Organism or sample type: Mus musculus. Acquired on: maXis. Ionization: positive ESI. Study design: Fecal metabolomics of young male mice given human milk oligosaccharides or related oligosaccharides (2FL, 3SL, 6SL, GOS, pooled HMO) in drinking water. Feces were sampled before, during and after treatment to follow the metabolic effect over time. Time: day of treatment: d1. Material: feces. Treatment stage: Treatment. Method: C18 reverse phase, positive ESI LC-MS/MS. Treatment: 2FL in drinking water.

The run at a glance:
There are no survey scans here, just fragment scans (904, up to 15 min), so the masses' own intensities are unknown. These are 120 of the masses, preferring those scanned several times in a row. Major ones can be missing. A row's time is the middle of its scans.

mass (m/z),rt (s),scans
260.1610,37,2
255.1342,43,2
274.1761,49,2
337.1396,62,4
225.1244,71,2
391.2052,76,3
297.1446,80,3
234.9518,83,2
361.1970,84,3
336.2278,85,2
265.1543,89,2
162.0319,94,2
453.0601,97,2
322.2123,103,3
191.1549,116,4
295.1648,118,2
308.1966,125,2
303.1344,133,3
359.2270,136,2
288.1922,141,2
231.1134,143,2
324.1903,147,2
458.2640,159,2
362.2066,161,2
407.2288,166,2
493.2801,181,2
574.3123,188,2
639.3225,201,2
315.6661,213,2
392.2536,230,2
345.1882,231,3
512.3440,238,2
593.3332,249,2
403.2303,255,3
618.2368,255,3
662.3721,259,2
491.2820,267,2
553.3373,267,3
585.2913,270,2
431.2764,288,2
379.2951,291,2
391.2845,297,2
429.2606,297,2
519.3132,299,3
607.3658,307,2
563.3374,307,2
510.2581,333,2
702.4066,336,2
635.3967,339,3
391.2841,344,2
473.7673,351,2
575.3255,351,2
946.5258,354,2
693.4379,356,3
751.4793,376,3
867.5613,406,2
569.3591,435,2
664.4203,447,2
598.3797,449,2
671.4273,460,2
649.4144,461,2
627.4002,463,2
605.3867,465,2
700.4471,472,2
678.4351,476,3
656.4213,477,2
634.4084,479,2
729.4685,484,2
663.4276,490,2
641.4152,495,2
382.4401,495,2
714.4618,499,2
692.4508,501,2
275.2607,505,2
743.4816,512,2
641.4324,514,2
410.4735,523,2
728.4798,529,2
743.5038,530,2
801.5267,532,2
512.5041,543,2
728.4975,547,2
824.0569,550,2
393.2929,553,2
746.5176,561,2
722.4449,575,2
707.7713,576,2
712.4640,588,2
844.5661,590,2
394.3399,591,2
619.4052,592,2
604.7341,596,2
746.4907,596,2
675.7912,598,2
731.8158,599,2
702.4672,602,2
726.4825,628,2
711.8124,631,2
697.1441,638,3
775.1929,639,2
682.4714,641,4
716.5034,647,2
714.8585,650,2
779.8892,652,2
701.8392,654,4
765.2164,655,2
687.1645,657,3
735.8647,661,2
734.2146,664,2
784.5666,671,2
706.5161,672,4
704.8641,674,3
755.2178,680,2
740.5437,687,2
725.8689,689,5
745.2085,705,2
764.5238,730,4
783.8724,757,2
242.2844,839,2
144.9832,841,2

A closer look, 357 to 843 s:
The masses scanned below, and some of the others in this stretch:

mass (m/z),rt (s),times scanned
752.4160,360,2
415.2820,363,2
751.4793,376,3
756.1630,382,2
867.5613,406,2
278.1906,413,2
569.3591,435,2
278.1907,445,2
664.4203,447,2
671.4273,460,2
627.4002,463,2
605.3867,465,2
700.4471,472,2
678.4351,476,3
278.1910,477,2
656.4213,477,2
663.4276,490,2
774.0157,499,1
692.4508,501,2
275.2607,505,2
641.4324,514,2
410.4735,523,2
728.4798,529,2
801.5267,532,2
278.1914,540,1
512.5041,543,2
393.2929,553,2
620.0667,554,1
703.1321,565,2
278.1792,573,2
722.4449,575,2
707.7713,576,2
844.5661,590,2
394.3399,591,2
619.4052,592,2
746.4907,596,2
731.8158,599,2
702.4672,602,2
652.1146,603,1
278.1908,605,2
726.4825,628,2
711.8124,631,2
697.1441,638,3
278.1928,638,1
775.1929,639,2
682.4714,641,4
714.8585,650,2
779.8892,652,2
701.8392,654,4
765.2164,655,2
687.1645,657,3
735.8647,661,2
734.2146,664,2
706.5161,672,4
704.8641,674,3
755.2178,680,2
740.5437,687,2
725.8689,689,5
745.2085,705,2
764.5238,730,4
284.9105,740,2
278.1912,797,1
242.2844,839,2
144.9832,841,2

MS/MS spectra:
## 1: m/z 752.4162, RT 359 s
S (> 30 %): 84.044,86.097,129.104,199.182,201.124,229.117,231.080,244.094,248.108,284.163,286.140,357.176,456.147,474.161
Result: By mass alone: 86.097 C5H12N+, 84.044 C4H6NO+. Commonly read as 86.097 (leucine or isoleucine immonium), 84.044 (glutamate or glutamine fragment), though other structures fit. No confident formula. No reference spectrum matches.

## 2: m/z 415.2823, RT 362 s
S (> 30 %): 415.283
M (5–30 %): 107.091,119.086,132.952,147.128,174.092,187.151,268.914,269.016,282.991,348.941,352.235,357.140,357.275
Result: Ion formula probably C24H40NaO4+.

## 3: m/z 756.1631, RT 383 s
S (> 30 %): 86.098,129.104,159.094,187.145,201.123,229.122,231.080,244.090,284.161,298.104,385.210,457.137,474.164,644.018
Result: No confident formula. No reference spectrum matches.

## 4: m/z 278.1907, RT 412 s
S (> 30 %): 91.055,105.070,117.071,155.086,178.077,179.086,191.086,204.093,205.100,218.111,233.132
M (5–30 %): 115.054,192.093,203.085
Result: The ion is C20H24N+. Class: Dibenzocycloheptenes.
Annotated peaks: 233.132 C18H17+ loss of C2H7N; 218.111 C17H14+•; 204.093 C16H12+•; 191.086 C15H11+ loss of C5H13N; 179.086 C14H11+ loss of C6H13N; 155.086 C12H11+ loss of C8H13N; 115.054 C9H7+ loss of C11H17N; 105.070 C8H9+ loss of C12H15N; 91.055 C7H7+ loss of C13H17N

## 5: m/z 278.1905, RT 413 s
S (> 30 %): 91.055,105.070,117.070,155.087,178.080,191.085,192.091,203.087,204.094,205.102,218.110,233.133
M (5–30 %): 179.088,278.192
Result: The ion is C20H24N+. Class: Dibenzocycloheptenes.
Annotated peaks: 278.192 C20H24N+ precursor; 233.133 C18H17+ loss of C2H7N; 218.110 C17H14+•; 205.102 C16H13+ loss of C4H11N; 204.094 C16H12+•; 155.087 C12H11+ loss of C8H13N; 117.070 C9H9+ loss of C11H15N; 105.070 C8H9+ loss of C12H15N; 91.055 C7H7+ loss of C13H17N

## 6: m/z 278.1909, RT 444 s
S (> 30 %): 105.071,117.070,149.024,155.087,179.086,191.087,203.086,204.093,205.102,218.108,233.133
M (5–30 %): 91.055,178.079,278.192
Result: The ion is C20H24N+. A better scan would help confirm this.

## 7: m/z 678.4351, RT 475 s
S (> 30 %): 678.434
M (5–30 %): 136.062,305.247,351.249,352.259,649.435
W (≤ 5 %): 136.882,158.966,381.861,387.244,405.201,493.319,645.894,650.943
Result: By mass alone: 136.062 C5H6N5+. Commonly read as 136.062 (protonated adenine), though other structures fit. No confident formula. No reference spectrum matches.

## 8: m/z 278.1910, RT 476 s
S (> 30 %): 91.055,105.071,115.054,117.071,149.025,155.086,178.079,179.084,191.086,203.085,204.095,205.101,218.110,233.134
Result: The ion is C20H24N+. Class: Dibenzocycloheptenes.
Annotated peaks: 233.134 C18H17+ loss of C2H7N; 218.110 C17H14+•; 205.101 C16H13+ loss of C4H11N; 204.095 C16H12+•; 191.086 C15H11+ loss of C5H13N; 155.086 C12H11+ loss of C8H13N; 117.071 C9H9+ loss of C11H15N; 115.054 C9H7+ loss of C11H17N; 105.071 C8H9+ loss of C12H15N; 91.055 C7H7+ loss of C13H17N

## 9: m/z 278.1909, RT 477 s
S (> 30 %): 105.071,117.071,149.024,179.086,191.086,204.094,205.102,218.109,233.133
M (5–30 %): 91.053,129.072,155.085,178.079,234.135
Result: The ion is C20H24N+. Class: Dibenzocycloheptenes.
Annotated peaks: 233.133 C18H17+ loss of C2H7N; 218.109 C17H14+•; 205.102 C16H13+ loss of C4H11N; 204.094 C16H12+•; 191.086 C15H11+ loss of C5H13N; 179.086 C14H11+ loss of C6H13N; 178.079 C14H10+•; 155.085 C12H11+ loss of C8H13N; 117.071 C9H9+ loss of C11H15N; 105.071 C8H9+ loss of C12H15N

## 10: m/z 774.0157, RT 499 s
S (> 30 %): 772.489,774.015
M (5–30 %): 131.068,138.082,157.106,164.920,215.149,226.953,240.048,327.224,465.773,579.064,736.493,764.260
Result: Ion formula probably C29H21ClN7O11S3+.

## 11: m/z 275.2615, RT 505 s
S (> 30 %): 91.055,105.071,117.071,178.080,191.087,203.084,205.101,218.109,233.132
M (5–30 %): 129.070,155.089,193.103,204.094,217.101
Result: No confident formula. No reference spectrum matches.

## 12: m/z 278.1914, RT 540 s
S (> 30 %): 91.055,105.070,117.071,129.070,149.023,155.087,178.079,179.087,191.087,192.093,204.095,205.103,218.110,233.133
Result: The ion is C20H24N+. Class: Dibenzocycloheptenes.
Annotated peaks: 233.133 C18H17+ loss of C2H7N; 218.110 C17H14+•; 205.103 C16H13+ loss of C4H11N; 204.095 C16H12+•; 191.087 C15H11+ loss of C5H13N; 179.087 C14H11+ loss of C6H13N; 178.079 C14H10+•; 155.087 C12H11+ loss of C8H13N; 129.070 C10H9+ loss of C10H15N; 117.071 C9H9+ loss of C11H15N; 105.070 C8H9+ loss of C12H15N; 91.055 C7H7+ loss of C13H17N

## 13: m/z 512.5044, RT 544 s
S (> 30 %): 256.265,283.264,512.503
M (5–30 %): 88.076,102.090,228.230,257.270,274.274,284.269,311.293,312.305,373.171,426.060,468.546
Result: The ion is C32H66NO3+.
Annotated peaks: 512.503 C32H66NO3+ precursor; 283.264 C18H35O2+; 274.274 C16H36NO2+; 256.265 C16H34NO+; 88.076 C4H10NO+

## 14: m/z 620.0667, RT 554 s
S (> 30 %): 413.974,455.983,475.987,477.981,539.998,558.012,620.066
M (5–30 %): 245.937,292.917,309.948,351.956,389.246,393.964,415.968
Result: Reads as inorganic or metal-containing ion.

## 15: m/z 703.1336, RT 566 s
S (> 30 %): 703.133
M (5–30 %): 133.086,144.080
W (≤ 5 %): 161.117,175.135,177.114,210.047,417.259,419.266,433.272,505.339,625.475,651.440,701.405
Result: Formula only (level 4): C30H35BrF2N4O6, [M+K]+.
Annotated peaks: 703.133 C30H35BrF2KN4O6+ precursor; 433.272 C27H35N3O2+•; 419.266 C22H35N4O4+; 175.135 C7H16FN4+; 144.080 C10H10N+

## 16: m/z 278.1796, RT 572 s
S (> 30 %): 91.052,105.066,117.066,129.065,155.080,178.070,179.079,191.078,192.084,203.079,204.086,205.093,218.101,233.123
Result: Neutral losses: C2H7N to 233.123. No confident formula. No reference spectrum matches.

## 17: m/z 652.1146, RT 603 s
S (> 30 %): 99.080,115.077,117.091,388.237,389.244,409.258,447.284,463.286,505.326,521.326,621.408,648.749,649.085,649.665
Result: Ion formula probably C27H26NO18+. Much of the strong signal is not assigned to this ion.

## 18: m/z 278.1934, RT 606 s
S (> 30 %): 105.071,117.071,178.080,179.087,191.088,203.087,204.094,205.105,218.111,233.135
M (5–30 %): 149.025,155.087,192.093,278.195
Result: By mass alone: 155.087 C12H11+, 105.071 C8H9+. No confident formula. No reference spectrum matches.

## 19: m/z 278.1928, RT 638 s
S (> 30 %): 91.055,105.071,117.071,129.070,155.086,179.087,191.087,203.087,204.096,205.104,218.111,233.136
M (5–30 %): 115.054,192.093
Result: Neutral losses: C2H7N to 233.136. By mass alone: 155.086 C12H11+, 105.071 C8H9+, 91.055 C7H7+. Commonly read as 91.055 (benzyl or tropylium), though other structures fit. No confident formula. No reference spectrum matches.

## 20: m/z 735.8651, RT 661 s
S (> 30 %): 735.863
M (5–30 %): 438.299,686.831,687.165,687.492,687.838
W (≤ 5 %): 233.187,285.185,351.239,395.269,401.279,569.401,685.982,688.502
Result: No confident formula. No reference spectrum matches.

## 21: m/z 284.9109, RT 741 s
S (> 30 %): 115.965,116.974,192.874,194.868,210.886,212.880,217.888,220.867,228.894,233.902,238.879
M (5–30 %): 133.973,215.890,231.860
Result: Reads as inorganic or metal-containing ion.

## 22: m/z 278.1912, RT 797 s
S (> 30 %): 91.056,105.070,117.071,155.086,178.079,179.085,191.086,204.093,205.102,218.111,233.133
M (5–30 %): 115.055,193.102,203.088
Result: The ion is C20H24N+. Class: Dibenzocycloheptenes.
Annotated peaks: 233.133 C18H17+ loss of C2H7N; 205.102 C16H13+ loss of C4H11N; 204.093 C16H12+•; 193.102 C15H13+ loss of C5H11N; 191.086 C15H11+ loss of C5H13N; 155.086 C12H11+ loss of C8H13N; 117.071 C9H9+ loss of C11H15N; 115.055 C9H7+ loss of C11H17N; 105.070 C8H9+ loss of C12H15N

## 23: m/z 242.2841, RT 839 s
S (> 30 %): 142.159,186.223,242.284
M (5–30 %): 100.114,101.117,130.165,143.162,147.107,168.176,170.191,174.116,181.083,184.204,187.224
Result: The ion is C16H36N+. Class: Organonitrogen compounds. A better scan would help confirm this.
Annotated peaks: 242.284 C16H36N+ precursor; 186.223 C12H28N+ loss of C4H8; 170.191 C11H24N+ loss of C5H12; 142.159 C9H20N+ loss of C7H16

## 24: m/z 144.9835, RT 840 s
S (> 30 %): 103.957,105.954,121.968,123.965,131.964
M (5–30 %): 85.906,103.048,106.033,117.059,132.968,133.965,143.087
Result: Reads as inorganic or metal-containing ion.

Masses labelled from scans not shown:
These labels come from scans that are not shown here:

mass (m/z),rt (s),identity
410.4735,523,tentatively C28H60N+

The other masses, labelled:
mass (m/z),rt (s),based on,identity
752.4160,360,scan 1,unknown
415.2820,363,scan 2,tentatively C24H40NaO4+
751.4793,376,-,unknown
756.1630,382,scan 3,unknown
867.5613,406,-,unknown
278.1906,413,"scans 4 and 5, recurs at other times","C20H24N+ (perhaps background, or a peak's tail)"
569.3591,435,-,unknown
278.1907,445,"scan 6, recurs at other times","probably C20H24N+ (perhaps background, or a peak's tail)"
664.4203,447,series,"probably an ethoxylated polymer, in a series with steps of C2H4O"
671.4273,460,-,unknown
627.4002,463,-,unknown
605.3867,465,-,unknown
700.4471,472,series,"probably an ethoxylated polymer, in a series with steps of C2H4O"
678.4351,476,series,"probably an ethoxylated polymer, in a series with steps of C2H4O"
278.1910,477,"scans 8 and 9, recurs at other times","C20H24N+ (perhaps background, or a peak's tail)"
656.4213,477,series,"probably an ethoxylated polymer, in a series with steps of C2H4O"
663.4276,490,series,"probably an ethoxylated polymer, in a series with steps of C2H4O"
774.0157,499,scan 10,tentatively C29H21ClN7O11S3+
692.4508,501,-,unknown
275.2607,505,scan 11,unknown
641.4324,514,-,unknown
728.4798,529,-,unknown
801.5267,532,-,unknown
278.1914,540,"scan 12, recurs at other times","C20H24N+ (perhaps background, or a peak's tail)"
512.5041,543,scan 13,C32H66NO3+
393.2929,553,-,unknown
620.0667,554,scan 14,probably an inorganic or metal-containing ion
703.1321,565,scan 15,probably C30H35BrF2N4O6 [M+K]+
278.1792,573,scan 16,unknown
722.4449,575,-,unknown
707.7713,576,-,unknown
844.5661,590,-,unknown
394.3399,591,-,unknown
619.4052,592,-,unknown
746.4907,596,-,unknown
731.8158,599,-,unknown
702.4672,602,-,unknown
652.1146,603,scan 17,tentatively C27H26NO18+ (the spectrum may be mixed)
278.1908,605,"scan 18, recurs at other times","unknown (perhaps background, or a peak's tail)"
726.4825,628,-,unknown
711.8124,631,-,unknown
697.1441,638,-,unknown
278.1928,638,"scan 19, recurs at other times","unknown (perhaps background, or a peak's tail)"
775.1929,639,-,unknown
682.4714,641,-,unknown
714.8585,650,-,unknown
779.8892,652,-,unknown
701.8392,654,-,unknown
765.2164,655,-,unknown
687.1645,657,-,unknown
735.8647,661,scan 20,unknown
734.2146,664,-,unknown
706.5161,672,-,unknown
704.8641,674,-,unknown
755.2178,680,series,"probably an ethoxylated polymer, in a series with steps of C2H4O"
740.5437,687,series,"probably an ethoxylated polymer, in a series with steps of C2H4O"
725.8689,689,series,"probably an ethoxylated polymer, in a series with steps of C2H4O"
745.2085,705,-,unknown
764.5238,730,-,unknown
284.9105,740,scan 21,probably an inorganic or metal-containing ion
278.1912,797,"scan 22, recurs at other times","C20H24N+ (perhaps background, or a peak's tail)"
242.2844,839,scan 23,probably C16H36N+
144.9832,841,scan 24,probably an inorganic or metal-containing ion